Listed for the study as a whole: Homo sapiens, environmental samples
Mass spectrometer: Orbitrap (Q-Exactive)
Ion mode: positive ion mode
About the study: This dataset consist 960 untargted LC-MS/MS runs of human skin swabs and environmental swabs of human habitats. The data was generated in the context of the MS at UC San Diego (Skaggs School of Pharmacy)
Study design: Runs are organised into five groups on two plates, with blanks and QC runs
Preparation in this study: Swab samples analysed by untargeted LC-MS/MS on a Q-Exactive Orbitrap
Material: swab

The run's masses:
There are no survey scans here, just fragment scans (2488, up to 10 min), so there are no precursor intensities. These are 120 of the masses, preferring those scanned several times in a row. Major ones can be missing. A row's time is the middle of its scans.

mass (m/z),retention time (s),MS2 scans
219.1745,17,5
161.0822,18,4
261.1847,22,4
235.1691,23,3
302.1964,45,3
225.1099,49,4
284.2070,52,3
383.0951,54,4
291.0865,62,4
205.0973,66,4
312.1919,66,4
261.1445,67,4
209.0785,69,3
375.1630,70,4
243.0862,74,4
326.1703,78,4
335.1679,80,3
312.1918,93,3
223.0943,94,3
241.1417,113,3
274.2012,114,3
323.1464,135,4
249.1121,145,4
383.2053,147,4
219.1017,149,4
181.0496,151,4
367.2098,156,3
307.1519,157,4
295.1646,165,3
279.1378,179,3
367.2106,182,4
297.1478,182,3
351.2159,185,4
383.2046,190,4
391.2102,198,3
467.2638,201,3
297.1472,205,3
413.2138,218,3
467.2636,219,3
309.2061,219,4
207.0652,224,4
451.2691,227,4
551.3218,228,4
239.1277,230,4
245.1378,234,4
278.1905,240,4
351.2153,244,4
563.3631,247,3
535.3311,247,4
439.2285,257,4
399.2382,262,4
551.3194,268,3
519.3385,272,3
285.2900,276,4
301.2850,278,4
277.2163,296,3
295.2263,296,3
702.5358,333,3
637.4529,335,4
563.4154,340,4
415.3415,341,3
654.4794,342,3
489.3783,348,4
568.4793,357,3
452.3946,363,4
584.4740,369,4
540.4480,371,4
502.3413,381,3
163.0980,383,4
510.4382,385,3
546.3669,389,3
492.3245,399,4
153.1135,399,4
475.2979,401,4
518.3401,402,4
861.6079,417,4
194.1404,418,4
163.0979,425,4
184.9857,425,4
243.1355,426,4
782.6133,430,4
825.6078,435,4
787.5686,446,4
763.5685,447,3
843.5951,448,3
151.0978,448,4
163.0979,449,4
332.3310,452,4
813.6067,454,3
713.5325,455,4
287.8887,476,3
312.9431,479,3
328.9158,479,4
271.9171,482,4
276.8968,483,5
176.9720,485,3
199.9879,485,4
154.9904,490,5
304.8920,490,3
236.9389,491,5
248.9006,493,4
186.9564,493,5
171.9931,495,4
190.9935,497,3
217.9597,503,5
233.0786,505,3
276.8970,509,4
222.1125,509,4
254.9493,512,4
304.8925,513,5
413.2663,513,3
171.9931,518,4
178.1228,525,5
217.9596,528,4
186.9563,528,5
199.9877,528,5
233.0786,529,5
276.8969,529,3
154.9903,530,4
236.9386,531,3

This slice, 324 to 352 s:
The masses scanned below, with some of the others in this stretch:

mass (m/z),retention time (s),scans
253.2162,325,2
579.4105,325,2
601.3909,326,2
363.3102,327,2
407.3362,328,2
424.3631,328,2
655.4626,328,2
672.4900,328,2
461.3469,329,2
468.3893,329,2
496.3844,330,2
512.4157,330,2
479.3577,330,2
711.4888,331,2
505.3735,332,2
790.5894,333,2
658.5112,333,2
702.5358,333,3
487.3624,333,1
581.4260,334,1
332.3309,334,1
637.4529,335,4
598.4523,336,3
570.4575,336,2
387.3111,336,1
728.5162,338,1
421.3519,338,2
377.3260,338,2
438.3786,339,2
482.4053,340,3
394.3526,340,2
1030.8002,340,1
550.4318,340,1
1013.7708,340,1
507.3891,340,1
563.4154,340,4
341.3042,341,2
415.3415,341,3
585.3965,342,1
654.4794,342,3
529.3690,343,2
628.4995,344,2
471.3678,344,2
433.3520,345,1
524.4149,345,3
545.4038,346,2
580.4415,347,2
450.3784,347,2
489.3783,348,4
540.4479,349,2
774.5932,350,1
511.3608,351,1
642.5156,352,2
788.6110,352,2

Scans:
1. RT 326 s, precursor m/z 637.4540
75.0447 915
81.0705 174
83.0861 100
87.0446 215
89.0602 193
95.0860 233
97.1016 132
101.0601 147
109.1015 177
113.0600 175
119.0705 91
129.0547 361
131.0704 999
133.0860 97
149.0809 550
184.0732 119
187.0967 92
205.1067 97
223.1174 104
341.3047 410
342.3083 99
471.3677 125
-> Tentative composition C33H65O11+. Another ion of the same compound would help confirm this. (p = 0.58).
Peaks:
  75.0447: C3H7O2+
  81.0705: C6H9+
  83.0861: C6H11+
  87.0446: C4H7O2+
  89.0602: C4H9O2+
  95.0860: C7H11+
  97.1016: C7H13+
  101.0601: C5H9O2+
  109.1015: C8H13+
  113.0600: C6H9O2+
  119.0705: C5H11O3+
  129.0547: C6H9O3+
  131.0704: C6H11O3+
  133.0860: C6H13O3+
  149.0809: C6H13O4+
  187.0967: C9H15O4+
  205.1067: C9H17O5+
  223.1174: C9H19O6+
  341.3047: C21H41O3+
  471.3677: C27H51O6+

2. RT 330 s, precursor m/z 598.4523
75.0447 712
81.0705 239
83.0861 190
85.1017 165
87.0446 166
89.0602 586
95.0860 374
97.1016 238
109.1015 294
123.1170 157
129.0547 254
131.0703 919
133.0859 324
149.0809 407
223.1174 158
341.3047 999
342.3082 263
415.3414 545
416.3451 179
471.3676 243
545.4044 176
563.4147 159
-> The ion is C30H64NO10+. (p = 1.00). Likely class: Glycerolipids.
Peaks:
  75.0447: C3H7O2+
  81.0705: C6H9+
  83.0861: C6H11+
  85.1017: C6H13+
  87.0446: C4H7O2+
  89.0602: C4H9O2+
  95.0860: C7H11+
  97.1016: C7H13+
  109.1015: C8H13+
  123.1170: C9H15+
  129.0547: C6H9O3+
  131.0703: C6H11O3+
  133.0859: C6H13O3+
  149.0809: C6H13O4+
  223.1174: C9H19O6+
  471.3676: C27H51O6+
  545.4044: C30H57O8+
  563.4147: C30H59O9+

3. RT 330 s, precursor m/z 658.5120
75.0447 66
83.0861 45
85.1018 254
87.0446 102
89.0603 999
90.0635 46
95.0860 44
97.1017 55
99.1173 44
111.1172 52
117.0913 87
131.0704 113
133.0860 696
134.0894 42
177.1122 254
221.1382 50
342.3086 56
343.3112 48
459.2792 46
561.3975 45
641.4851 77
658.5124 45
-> [M+NH4]+ of C33H68O11; a weak lead is C13-Alcohol-10-ethoxylate, CCCCCCCCCCCCCOCCOCCOCCOCCOCCOCCOCCOCCOCCOCCO or something close to it. (p = 0.52). Likely class: Organooxygen compounds.
Peaks:
  75.0447: C3H7O2+
  83.0861: C6H11+
  85.1018: C6H13+
  87.0446: C4H7O2+
  89.0603: C4H9O2+
  95.0860: C7H11+
  97.1017: C7H13+
  99.1173: C7H15+
  111.1172: C8H15+
  117.0913: C6H13O2+
  131.0704: C6H11O3+
  133.0860: C6H13O3+
  177.1122: C8H17O4+
  221.1382: C10H21O5+
  459.2792: C20H43O11+
  641.4851: C33H69O11+
  658.5124: precursor
Possible structures for C33H68O11 [M+NH4]+ (probability):
  C13-Alcohol-10-ethoxylate, CCCCCCCCCCCCCOCCOCCOCCOCCOCCOCCOCCOCCOCCOCCO 0.41
  CC(C)CCCCCCCCCCOCCOCCOCCOCCOCCOCCOCCOCCOCCOCCO 0.05
  none of these 0.54

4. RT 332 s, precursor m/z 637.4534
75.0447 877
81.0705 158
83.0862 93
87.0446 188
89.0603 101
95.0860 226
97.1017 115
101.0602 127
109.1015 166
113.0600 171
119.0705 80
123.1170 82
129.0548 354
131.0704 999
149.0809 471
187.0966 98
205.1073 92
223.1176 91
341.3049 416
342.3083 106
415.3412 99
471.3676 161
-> Tentative composition C33H65O11+. Another ion of the same compound would help confirm this. (p = 0.86).
Peaks:
  75.0447: C3H7O2+
  81.0705: C6H9+
  83.0862: C6H11+
  87.0446: C4H7O2+
  89.0603: C4H9O2+
  95.0860: C7H11+
  97.1017: C7H13+
  101.0602: C5H9O2+
  109.1015: C8H13+
  113.0600: C6H9O2+
  119.0705: C5H11O3+
  123.1170: C9H15+
  129.0548: C6H9O3+
  131.0704: C6H11O3+
  149.0809: C6H13O4+
  187.0966: C9H15O4+
  205.1073: C9H17O5+
  223.1176: C9H19O6+
  341.3049: C21H41O3+
  415.3412: C24H47O5+
  471.3676: C27H51O6+

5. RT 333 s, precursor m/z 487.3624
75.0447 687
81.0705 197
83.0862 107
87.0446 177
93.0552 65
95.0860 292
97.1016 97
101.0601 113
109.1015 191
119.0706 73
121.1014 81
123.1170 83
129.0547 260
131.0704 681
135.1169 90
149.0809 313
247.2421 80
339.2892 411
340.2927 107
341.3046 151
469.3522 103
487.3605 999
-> Tentative composition C25H52NaO7+. Another ion of the same compound would help confirm this. (p = 0.73).
Peaks:
  75.0447: C3H7O2+
  81.0705: C6H9+
  83.0862: C6H11+
  87.0446: C4H7O2+
  93.0552: C3H9O3+
  95.0860: C7H11+
  97.1016: C7H13+
  101.0601: C5H9O2+
  109.1015: C8H13+
  119.0706: C5H11O3+
  121.1014: C9H13+
  123.1170: C9H15+
  129.0547: C6H9O3+
  131.0704: C6H11O3+
  135.1169: C10H15+
  149.0809: C6H13O4+
  247.2421: C18H31+
  341.3046: C21H41O3+
  469.3522: C25H50NaO6+
  487.3605: precursor

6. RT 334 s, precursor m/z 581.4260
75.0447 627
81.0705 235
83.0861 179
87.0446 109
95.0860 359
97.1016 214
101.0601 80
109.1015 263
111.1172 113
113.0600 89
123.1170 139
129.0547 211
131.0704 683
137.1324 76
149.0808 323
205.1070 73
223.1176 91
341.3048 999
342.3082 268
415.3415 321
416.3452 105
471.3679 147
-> [M+H]+ of C30H60O10; a weak lead is CCCCCCCCCCCCCC(=O)OCCOCCOCCOCCOCCOCCOCCOCCO or something close to it. This scan alone may not settle the call. (p = 0.57).
Peaks:
  75.0447: C3H7O2+
  81.0705: C6H9+
  83.0861: C6H11+
  87.0446: C4H7O2+
  95.0860: C7H11+
  97.1016: C7H13+
  101.0601: C5H9O2+
  109.1015: C8H13+
  111.1172: C8H15+
  113.0600: C6H9O2+
  123.1170: C9H15+
  129.0547: C6H9O3+
  131.0704: C6H11O3+
  137.1324: C10H17+
  149.0808: C6H13O4+
  205.1070: C9H17O5+
  223.1176: C9H19O6+
  341.3048: C21H41O3+
  415.3415: C24H47O5+
  471.3679: C27H51O6+

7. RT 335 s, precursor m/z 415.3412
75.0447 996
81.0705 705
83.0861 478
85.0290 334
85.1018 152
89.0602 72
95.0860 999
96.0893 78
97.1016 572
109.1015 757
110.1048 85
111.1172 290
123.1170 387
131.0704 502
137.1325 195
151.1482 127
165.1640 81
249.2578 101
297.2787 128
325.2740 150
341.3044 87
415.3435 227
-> Ion C24H47O5+, likely [M+H]+ of C24H46O5; structure open. (p = 0.79).
Peaks:
  75.0447: C3H7O2+
  81.0705: C6H9+
  83.0861: C6H11+
  85.0290: C4H5O2+
  85.1018: C6H13+
  95.0860: C7H11+
  97.1016: C7H13+
  109.1015: C8H13+
  111.1172: C8H15+
  123.1170: C9H15+
  131.0704: C6H11O3+
  137.1325: C10H17+
  151.1482: C11H19+
  165.1640: C12H21+
  249.2578: C18H33+
  297.2787: C19H37O2+
  325.2740: C20H37O3+
  341.3044: C21H41O3+
  415.3435: precursor

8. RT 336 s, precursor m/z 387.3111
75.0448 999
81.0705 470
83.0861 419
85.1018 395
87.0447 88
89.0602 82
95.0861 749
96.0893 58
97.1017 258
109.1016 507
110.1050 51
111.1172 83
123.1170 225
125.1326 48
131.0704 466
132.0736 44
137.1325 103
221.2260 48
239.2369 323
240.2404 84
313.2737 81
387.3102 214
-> Ion C22H43O5+, likely [M+H]+ of C22H42O5; structure open. (p = 0.73).
Peaks:
  75.0448: C3H7O2+
  81.0705: C6H9+
  83.0861: C6H11+
  85.1018: C6H13+
  87.0447: C4H7O2+
  95.0861: C7H11+
  97.1017: C7H13+
  109.1016: C8H13+
  111.1172: C8H15+
  123.1170: C9H15+
  125.1326: C9H17+
  131.0704: C6H11O3+
  137.1325: C10H17+
  221.2260: C16H29+
  239.2369: C16H31O+
  313.2737: C19H37O3+
  387.3102: precursor
Possible structures for C22H44O6 [M+H-H2O]+ (probability):
  [3-(2,3-dihydroxypropoxy)-2-hydroxypropyl] hexadecanoate, CCCCCCCCCCCCCCCC(=O)OCC(O)COCC(O)CO 0.05
  none of these 0.95

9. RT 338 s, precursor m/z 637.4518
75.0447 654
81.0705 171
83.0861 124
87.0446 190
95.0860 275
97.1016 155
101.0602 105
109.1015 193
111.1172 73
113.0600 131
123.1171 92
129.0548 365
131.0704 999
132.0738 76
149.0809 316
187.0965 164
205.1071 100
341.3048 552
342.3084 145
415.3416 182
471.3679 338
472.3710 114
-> Ranked ion formulas (unconfirmed): C33H65O11+ 0.59. If right, neutral C33H64O11, [M+H]+. If C33H65O11+: assigned product ions: 471.3679 C27H51O6+, 415.3416 C24H47O5+, 341.3048 C21H41O3+, 205.1071 C9H17O5+, 187.0965 C9H15O4+, 149.0809 C6H13O4+, 131.0704 C6H11O3+, 129.0548 C6H9O3+, 123.1171 C9H15+, 113.0600 C6H9O2+, 111.1172 C8H15+, 109.1015 C8H13+, 101.0602 C5H9O2+, 97.1016 C7H13+, 95.0860 C7H11+, 87.0446 C4H7O2+, 83.0861 C6H11+, 81.0705 C6H9+, 75.0447 C3H7O2+.

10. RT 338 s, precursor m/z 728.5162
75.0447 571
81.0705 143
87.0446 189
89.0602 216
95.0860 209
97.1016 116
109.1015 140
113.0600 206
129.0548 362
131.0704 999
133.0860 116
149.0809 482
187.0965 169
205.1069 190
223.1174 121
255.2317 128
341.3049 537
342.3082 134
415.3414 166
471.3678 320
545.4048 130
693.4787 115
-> Ion C36H74NO13+, likely [M+NH4]+ of C36H70O13; structure open. This scan alone may not settle the call. (p = 0.72).
Peaks:
  75.0447: C3H7O2+
  81.0705: C6H9+
  87.0446: C4H7O2+
  89.0602: C4H9O2+
  95.0860: C7H11+
  97.1016: C7H13+
  109.1015: C8H13+
  113.0600: C6H9O2+
  129.0548: C6H9O3+
  131.0704: C6H11O3+
  133.0860: C6H13O3+
  149.0809: C6H13O4+
  187.0965: C9H15O4+
  205.1069: C9H17O5+
  223.1174: C9H19O6+
  255.2317: C16H31O2+
  341.3049: C21H41O3+
  415.3414: C24H47O5+
  693.4787: C36H69O12+
Possible structures for C36H70O13 [M+NH4]+ (probability):
  CCCCCCCCCCCCCCCC(=O)OCCOCCOCCOCCOCCOCCOCCOCCOCCOCC(=O)O 0.47
  none of these 0.53

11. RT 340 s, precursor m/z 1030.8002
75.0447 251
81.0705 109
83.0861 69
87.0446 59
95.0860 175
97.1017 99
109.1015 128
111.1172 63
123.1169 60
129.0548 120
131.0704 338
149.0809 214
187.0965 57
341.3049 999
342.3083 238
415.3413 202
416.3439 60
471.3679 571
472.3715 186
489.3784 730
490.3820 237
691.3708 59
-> Ion C54H112NO16+, likely [2M+NH4]+ of C27H54O8; structure open. (p = 0.83). Likely class: Glycerolipids. Another ion of the same compound would help confirm this.
Peaks:
  75.0447: C3H7O2+
  81.0705: C6H9+
  83.0861: C6H11+
  87.0446: C4H7O2+
  95.0860: C7H11+
  97.1017: C7H13+
  109.1015: C8H13+
  111.1172: C8H15+
  123.1169: C9H15+
  129.0548: C6H9O3+
  131.0704: C6H11O3+
  149.0809: C6H13O4+
  187.0965: C9H15O4+
  341.3049: C21H41O3+
  415.3413: C24H47O5+
  471.3679: C27H51O6+
  489.3784: C27H53O7+

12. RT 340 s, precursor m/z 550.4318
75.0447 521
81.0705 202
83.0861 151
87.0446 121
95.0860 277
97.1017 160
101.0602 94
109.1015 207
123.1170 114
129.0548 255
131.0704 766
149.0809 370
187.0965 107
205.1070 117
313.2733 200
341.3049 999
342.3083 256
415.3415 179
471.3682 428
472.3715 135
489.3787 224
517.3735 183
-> Ranked ion formulas (unconfirmed): C29H60NO8+ 0.57. If right, neutral C29H56O8, [M+NH4]+. If C29H60NO8+: peaks explained: 489.3787 C27H53O7+, 471.3682 C27H51O6+, 415.3415 C24H47O5+, 341.3049 C21H41O3+, 313.2733 C19H37O3+, 205.1070 C9H17O5+, 187.0965 C9H15O4+, 149.0809 C6H13O4+, 131.0704 C6H11O3+, 129.0548 C6H9O3+, 123.1170 C9H15+, 109.1015 C8H13+, 101.0602 C5H9O2+, 97.1017 C7H13+, 95.0860 C7H11+, 87.0446 C4H7O2+, 83.0861 C6H11+, 81.0705 C6H9+, 75.0447 C3H7O2+.

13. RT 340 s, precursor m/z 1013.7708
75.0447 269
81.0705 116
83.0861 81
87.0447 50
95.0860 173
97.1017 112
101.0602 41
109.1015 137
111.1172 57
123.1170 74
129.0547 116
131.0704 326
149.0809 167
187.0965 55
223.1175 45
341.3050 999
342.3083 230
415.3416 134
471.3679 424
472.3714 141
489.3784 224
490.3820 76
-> Elutes with scan 11, and the two masses fit one molecule, C27H54O8, as [2M+NH4]+ there and [2M+H]+ here. That would make the ion C54H109O16+.
Peaks:
  75.0447: C3H7O2+
  81.0705: C6H9+
  83.0861: C6H11+
  87.0447: C4H7O2+
  95.0860: C7H11+
  97.1017: C7H13+
  101.0602: C5H9O2+
  109.1015: C8H13+
  111.1172: C8H15+
  123.1170: C9H15+
  129.0547: C6H9O3+
  131.0704: C6H11O3+
  149.0809: C6H13O4+
  187.0965: C9H15O4+
  223.1175: C9H19O6+
  341.3050: C21H41O3+
  415.3416: C24H47O5+
  471.3679: C27H51O6+
  489.3784: C27H53O7+

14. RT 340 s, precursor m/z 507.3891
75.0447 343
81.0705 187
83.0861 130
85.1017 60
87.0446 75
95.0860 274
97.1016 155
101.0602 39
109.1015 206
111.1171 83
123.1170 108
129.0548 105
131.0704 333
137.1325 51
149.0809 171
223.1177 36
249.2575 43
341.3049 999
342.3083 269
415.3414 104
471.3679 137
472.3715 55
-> Elutes with scan 11, and together they fit one molecule, C27H54O8, as [2M+NH4]+ there and [M+H]+ here. [M+H]+ of C27H54O8; a weak lead is CCCCCCCCCCCCCCCCCC(=O)OCC(O)COCC(O)COCC(O)CO or something close to it. (p = 0.51). Likely class: Glycerolipids.
Peaks:
  75.0447: C3H7O2+
  81.0705: C6H9+
  83.0861: C6H11+
  85.1017: C6H13+
  87.0446: C4H7O2+
  95.0860: C7H11+
  97.1016: C7H13+
  109.1015: C8H13+
  111.1171: C8H15+
  123.1170: C9H15+
  129.0548: C6H9O3+
  131.0704: C6H11O3+
  137.1325: C10H17+
  149.0809: C6H13O4+
  249.2575: C18H33+
  341.3049: C21H41O3+
  415.3414: C24H47O5+
  471.3679: C27H51O6+
Possible structures for C27H54O8 [M+H]+ (probability):
  CCCCCCCCCCCCCCCCCC(=O)OCC(O)COCC(O)COCC(O)CO 0.27
  CC(C)CCCCCCCCCCCCCCC(=O)OCC(O)COCC(O)COCC(O)CO 0.13
  1,3-bis(2,3-dihydroxypropoxy)propan-2-yl octadecanoate, CCCCCCCCCCCCCCCCCC(=O)OC(COCC(O)CO)COCC(O)CO 0.05
  none of these 0.55

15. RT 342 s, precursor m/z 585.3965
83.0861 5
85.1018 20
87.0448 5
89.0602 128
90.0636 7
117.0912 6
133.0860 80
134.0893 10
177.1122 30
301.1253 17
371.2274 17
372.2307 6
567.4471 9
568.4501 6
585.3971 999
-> Ion C30H58NaO9+, likely [M+Na]+ of C30H58O9; structure open. Another ion of the same compound would help confirm this. (p = 0.88).
Peaks:
  83.0861: C6H11+
  85.1018: C6H13+
  87.0448: C4H7O2+
  89.0602: C4H9O2+
  117.0912: C6H13O2+
  133.0860: C6H13O3+
  177.1122: C8H17O4+
  301.1253: C12H22NaO7+
  371.2274: C16H35O9+
  585.3971: precursor

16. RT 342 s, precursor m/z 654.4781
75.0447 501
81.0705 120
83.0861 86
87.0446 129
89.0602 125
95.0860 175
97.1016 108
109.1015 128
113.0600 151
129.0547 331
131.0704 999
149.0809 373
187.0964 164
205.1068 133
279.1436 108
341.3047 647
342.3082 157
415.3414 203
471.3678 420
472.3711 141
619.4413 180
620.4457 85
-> Ion C33H68NO11+, likely [M+NH4]+ of C33H64O11; structure open. (p = 0.85). Likely class: Fatty Acyls. This scan alone may not settle the call.
Peaks:
  75.0447: C3H7O2+
  81.0705: C6H9+
  83.0861: C6H11+
  87.0446: C4H7O2+
  89.0602: C4H9O2+
  95.0860: C7H11+
  97.1016: C7H13+
  109.1015: C8H13+
  113.0600: C6H9O2+
  129.0547: C6H9O3+
  131.0704: C6H11O3+
  149.0809: C6H13O4+
  187.0964: C9H15O4+
  205.1068: C9H17O5+
  279.1436: C12H23O7+
  341.3047: C21H41O3+
  415.3414: C24H47O5+
  619.4413: C33H63O10+
Possible structures for C33H64O11 [M+NH4]+ (probability):
  CCCCCCCCC(=O)OCCOCCOCCOCCOCCOCCOCCOCCOC(=O)CCCCCCC 0.39
  CCCCCCCCC(=O)OCCOCCOCCOCCOCCOCCOCCOCCOC(=O)C(CC)CCCC 0.07
  none of these 0.54

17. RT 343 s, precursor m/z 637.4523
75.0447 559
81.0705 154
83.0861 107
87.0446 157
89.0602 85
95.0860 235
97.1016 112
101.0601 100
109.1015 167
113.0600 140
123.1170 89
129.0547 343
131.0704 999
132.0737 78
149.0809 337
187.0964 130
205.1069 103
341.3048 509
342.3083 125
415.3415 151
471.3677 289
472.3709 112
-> Ranked ion formulas (unconfirmed): C33H65O11+ 0.86; C34H61N4O7+ 0.11. If right, neutral C33H64O11, [M+H]+. If C33H65O11+: fragments: 471.3677 C27H51O6+, 415.3415 C24H47O5+, 341.3048 C21H41O3+, 205.1069 C9H17O5+, 187.0964 C9H15O4+, 149.0809 C6H13O4+, 131.0704 C6H11O3+, 129.0547 C6H9O3+, 123.1170 C9H15+, 113.0600 C6H9O2+, 109.1015 C8H13+, 101.0601 C5H9O2+, 97.1016 C7H13+, 95.0860 C7H11+, 89.0602 C4H9O2+, 87.0446 C4H7O2+, 83.0861 C6H11+, 81.0705 C6H9+, 75.0447 C3H7O2+.

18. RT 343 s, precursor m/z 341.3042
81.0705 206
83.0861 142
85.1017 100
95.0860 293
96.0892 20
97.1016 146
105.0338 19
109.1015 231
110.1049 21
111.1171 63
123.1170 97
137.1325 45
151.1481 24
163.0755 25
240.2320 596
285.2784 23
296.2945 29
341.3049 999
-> Tentative composition C21H41O3+. Another ion of the same compound would help confirm this. (p = 0.52).
Peaks:
  81.0705: C6H9+
  83.0861: C6H11+
  85.1017: C6H13+
  95.0860: C7H11+
  97.1016: C7H13+
  109.1015: C8H13+
  111.1171: C8H15+
  123.1170: C9H15+
  137.1325: C10H17+
  151.1481: C11H19+
  341.3049: precursor

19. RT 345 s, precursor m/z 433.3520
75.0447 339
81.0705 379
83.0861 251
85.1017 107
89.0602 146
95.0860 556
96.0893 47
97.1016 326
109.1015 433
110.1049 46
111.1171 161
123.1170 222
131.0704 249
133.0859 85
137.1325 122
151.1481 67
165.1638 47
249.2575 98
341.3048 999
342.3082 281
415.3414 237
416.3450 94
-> [M+H]+ of C24H48O6; a weak lead is 3-(2,3-Dihydroxypropoxy)-2-hydroxypropyl stearate, CCCCCCCCCCCCCCCCCC(=O)OCC(O)COCC(O)CO or something close to it. (p = 0.51). Likely class: Glycerolipids.
Peaks:
  75.0447: C3H7O2+
  81.0705: C6H9+
  83.0861: C6H11+
  85.1017: C6H13+
  95.0860: C7H11+
  97.1016: C7H13+
  109.1015: C8H13+
  111.1171: C8H15+
  123.1170: C9H15+
  131.0704: C6H11O3+
  137.1325: C10H17+
  151.1481: C11H19+
  165.1638: C12H21+
  341.3048: C21H41O3+
  415.3414: C24H47O5+

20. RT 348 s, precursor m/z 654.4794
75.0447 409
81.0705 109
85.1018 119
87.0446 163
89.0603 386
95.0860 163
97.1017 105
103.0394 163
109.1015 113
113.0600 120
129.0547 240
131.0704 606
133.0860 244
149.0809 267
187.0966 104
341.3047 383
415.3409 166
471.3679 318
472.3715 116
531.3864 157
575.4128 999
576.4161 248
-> Ion C33H68NO11+, likely [M+NH4]+ of C33H64O11; structure open. (p = 0.88). Likely class: Fatty Acyls. This scan alone may not settle the call.
Peaks:
  75.0447: C3H7O2+
  81.0705: C6H9+
  85.1018: C6H13+
  87.0446: C4H7O2+
  89.0603: C4H9O2+
  95.0860: C7H11+
  97.1017: C7H13+
  103.0394: C4H7O3+
  109.1015: C8H13+
  113.0600: C6H9O2+
  129.0547: C6H9O3+
  131.0704: C6H11O3+
  133.0860: C6H13O3+
  149.0809: C6H13O4+
  187.0966: C9H15O4+
  341.3047: C21H41O3+
  415.3409: C24H47O5+
  575.4128: C31H59O9+
Possible structures for C33H64O11 [M+NH4]+ (probability):
  CCCCCCCCC(=O)OCCOCCOCCOCCOCCOCCOCCOCCOC(=O)CCCCCCC 0.39
  CCCCCCCCC(=O)OCCOCCOCCOCCOCCOCCOCCOCCOC(=O)C(CC)CCCC 0.07
  none of these 0.54

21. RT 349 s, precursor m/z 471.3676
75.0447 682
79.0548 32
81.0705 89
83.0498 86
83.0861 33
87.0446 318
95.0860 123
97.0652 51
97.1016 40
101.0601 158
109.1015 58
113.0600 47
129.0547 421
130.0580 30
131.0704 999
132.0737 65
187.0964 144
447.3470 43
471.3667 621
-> Comes out with scan 14, and the two masses fit one molecule, C27H54O8, as [M+H]+ there and [M+H-2H2O]+ here. The ion is then C27H51O6+.
Peaks:
  75.0447: C3H7O2+
  81.0705: C6H9+
  83.0498: C5H7O+
  87.0446: C4H7O2+
  95.0860: C7H11+
  97.0652: C6H9O+
  97.1016: C7H13+
  101.0601: C5H9O2+
  109.1015: C8H13+
  113.0600: C6H9O2+
  129.0547: C6H9O3+
  131.0704: C6H11O3+
  187.0964: C9H15O4+
  471.3667: precursor

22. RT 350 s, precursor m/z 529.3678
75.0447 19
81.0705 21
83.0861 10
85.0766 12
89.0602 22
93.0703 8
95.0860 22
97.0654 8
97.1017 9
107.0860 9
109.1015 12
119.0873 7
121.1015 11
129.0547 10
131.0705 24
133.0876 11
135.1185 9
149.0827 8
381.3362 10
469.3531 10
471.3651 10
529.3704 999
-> Comes out with scan 14, and together they fit one molecule, C27H54O8, as [M+H]+ there and [M+Na]+ here. So this ion is probably C27H54NaO8+.
Peaks:
  75.0447: C3H7O2+
  81.0705: C6H9+
  83.0861: C6H11+
  93.0703: C7H9+
  95.0860: C7H11+
  97.0654: C6H9O+
  97.1017: C7H13+
  107.0860: C8H11+
  109.1015: C8H13+
  121.1015: C9H13+
  129.0547: C6H9O3+
  131.0705: C6H11O3+
  469.3531: C27H49O6+
  471.3651: C25H52NaO6+
  529.3704: precursor

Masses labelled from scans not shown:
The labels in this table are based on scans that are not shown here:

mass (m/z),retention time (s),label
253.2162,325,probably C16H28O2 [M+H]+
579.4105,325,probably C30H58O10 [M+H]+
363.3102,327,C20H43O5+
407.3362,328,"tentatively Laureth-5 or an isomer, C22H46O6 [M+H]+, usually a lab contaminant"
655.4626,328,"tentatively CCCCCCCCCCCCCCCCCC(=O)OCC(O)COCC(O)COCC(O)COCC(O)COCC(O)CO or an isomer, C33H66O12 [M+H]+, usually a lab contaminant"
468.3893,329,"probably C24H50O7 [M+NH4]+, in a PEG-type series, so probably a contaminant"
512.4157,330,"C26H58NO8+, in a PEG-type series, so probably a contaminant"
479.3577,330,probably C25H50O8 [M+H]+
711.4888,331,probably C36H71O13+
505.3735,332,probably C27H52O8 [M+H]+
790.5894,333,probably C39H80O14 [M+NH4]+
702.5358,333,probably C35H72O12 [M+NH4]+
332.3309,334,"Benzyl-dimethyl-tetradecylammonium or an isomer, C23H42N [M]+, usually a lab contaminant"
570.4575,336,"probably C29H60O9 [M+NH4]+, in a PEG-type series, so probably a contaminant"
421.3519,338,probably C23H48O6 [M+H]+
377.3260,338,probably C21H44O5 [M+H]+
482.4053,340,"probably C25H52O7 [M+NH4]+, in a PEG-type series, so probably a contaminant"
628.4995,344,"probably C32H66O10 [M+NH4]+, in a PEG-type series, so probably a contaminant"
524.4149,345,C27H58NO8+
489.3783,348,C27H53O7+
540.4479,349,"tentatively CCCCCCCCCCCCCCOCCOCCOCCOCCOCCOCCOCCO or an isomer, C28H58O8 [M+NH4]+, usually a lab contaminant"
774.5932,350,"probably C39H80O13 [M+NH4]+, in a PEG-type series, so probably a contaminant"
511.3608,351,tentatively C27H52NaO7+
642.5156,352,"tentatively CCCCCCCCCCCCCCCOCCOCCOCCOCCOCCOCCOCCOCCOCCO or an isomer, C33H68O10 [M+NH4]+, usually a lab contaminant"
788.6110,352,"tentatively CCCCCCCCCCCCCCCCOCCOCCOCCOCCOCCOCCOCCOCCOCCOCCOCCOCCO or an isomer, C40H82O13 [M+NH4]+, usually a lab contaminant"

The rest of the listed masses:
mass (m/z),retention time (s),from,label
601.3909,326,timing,probably [M+Na]+ of the molecule that gives 579.4105 (C30H58O10)
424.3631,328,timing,"probably [M+NH4]+ of the molecule that gives 407.3362 (tentatively Laureth-5 or an isomer), usually a lab contaminant"
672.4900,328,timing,"probably [M+NH4]+ of the molecule that gives 655.4626 (C33H66O12), usually a lab contaminant"
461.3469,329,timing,probably [M+H-H2O]+ of the molecule that gives 479.3577 (C25H50O8)
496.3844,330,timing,probably [M+NH4]+ of the molecule that gives 479.3577 (C25H50O8)
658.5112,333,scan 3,"tentatively C13-Alcohol-10-ethoxylate or an isomer, C33H68O11 [M+NH4]+, usually a lab contaminant"
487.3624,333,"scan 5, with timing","tentatively C25H52NaO7+, though it may just be [M+H-H2O]+ of the molecule that gives 505.3735 (C27H52O8)"
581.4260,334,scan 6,"tentatively CCCCCCCCCCCCCC(=O)OCCOCCOCCOCCOCCOCCOCCOCCO or an isomer, C30H60O10 [M+H]+, usually a lab contaminant"
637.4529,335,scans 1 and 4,tentatively C33H65O11+
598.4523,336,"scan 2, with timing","probably [M+NH4]+ of the molecule that gives 581.4260 (tentatively CCCCCCCCCCCCCC(=O)OCCOCCOCCOCCOCCOCCOCCOCCO or an isomer), usually a lab contaminant"
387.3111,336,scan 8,probably C22H42O5 [M+H]+
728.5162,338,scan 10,probably C36H70O13 [M+NH4]+
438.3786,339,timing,probably [M+NH4]+ of the molecule that gives 421.3519 (C23H48O6)
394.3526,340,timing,probably [M+NH4]+ of the molecule that gives 377.3260 (C21H44O5)
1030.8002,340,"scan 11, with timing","probably [2M+NH4]+ of the molecule that gives 507.3891 (tentatively CCCCCCCCCCCCCCCCCC(=O)OCC(O)COCC(O)COCC(O)CO or an isomer), usually a lab contaminant"
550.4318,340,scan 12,unknown
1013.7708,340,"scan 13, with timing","probably [2M+H]+ of the molecule that gives 507.3891 (tentatively CCCCCCCCCCCCCCCCCC(=O)OCC(O)COCC(O)COCC(O)CO or an isomer), usually a lab contaminant"
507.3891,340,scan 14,"tentatively CCCCCCCCCCCCCCCCCC(=O)OCC(O)COCC(O)COCC(O)CO or an isomer, C27H54O8 [M+H]+, usually a lab contaminant"
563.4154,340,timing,probably [M+H]+ of the molecule that gives 585.3965 (C30H58O9)
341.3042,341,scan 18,tentatively C21H41O3+
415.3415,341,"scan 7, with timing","probably [M+H-H2O]+ of the molecule that gives 433.3520 (C24H48O6), usually a lab contaminant"
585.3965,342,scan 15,probably C30H58O9 [M+Na]+
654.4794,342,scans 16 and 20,probably C33H64O11 [M+NH4]+
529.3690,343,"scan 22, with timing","probably [M+Na]+ of the molecule that gives 507.3891 (tentatively CCCCCCCCCCCCCCCCCC(=O)OCC(O)COCC(O)COCC(O)CO or an isomer), usually a lab contaminant"
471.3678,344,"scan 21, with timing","probably [M+H-2H2O]+ of the molecule that gives 507.3891 (tentatively CCCCCCCCCCCCCCCCCC(=O)OCC(O)COCC(O)COCC(O)CO or an isomer), usually a lab contaminant"
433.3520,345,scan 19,"tentatively 3-(2,3-Dihydroxypropoxy)-2-hydroxypropyl stearate or an isomer, C24H48O6 [M+H]+, usually a lab contaminant"
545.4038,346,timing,"probably [M+Na]+ of the molecule that gives 540.4479 (tentatively CCCCCCCCCCCCCCOCCOCCOCCOCCOCCOCCOCCO or an isomer), usually a lab contaminant"
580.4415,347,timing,probably [M+NH4]+ of the molecule that gives 585.3965 (C30H58O9)
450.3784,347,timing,"probably [M+NH4]+ of the molecule that gives 433.3520 (C24H48O6), usually a lab contaminant"

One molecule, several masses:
- At 325 s, 2 masses probably come from one molecule, C30H58O10: 579.4105 [M+H]+ and 601.3909 [M+Na]+.
- At 328 s, 2 masses probably come from one molecule, tentatively Laureth-5 or an isomer (C22H46O6), usually a lab contaminant: 407.3362 [M+H]+ and 424.3631 [M+NH4]+.
- At 328 s, 2 masses probably come from one molecule, tentatively CCCCCCCCCCCCCCCCCC(=O)OCC(O)COCC(O)COCC(O)COCC(O)COCC(O)CO or an isomer (C33H66O12), usually a lab contaminant: 655.4626 [M+H]+ and 672.4900 [M+NH4]+.
- At 330 s, 3 masses probably come from one molecule, C25H50O8: 479.3577 [M+H]+, 496.3844 [M+NH4]+ and 461.3469 [M+H-H2O]+.
- At 334 s, 2 masses probably come from one molecule, tentatively CCCCCCCCCCCCCC(=O)OCCOCCOCCOCCOCCOCCOCCOCCO or an isomer (C30H60O10), usually a lab contaminant: 581.4260 [M+H]+ and 598.4523 [M+NH4]+.
- At 338 s, 2 masses probably come from one molecule, C23H48O6: 421.3519 [M+H]+ and 438.3786 [M+NH4]+.
- At 338 s, 2 masses probably come from one molecule, C21H44O5: 377.3260 [M+H]+ and 394.3526 [M+NH4]+.
- At 340 s, 5 masses probably come from one molecule, tentatively CCCCCCCCCCCCCCCCCC(=O)OCC(O)COCC(O)COCC(O)CO or an isomer (C27H54O8), usually a lab contaminant: 507.3891 [M+H]+, 529.3690 [M+Na]+, 471.3678 [M+H-2H2O]+, 1013.7708 [2M+H]+ and 1030.8002 [2M+NH4]+.
- At 342 s, 3 masses probably come from one molecule, C30H58O9: 585.3965 [M+Na]+, 563.4154 [M+H]+ and 580.4415 [M+NH4]+.
- At 345 s, 3 masses probably come from one molecule, tentatively 3-(2,3-Dihydroxypropoxy)-2-hydroxypropyl stearate or an isomer (C24H48O6), usually a lab contaminant: 433.3520 [M+H]+, 450.3784 [M+NH4]+ and 415.3415 [M+H-H2O]+.
- At 349 s, 2 masses probably come from one molecule, tentatively CCCCCCCCCCCCCCOCCOCCOCCOCCOCCOCCOCCO or an isomer (C28H58O8), usually a lab contaminant: 540.4479 [M+NH4]+ and 545.4038 [M+Na]+.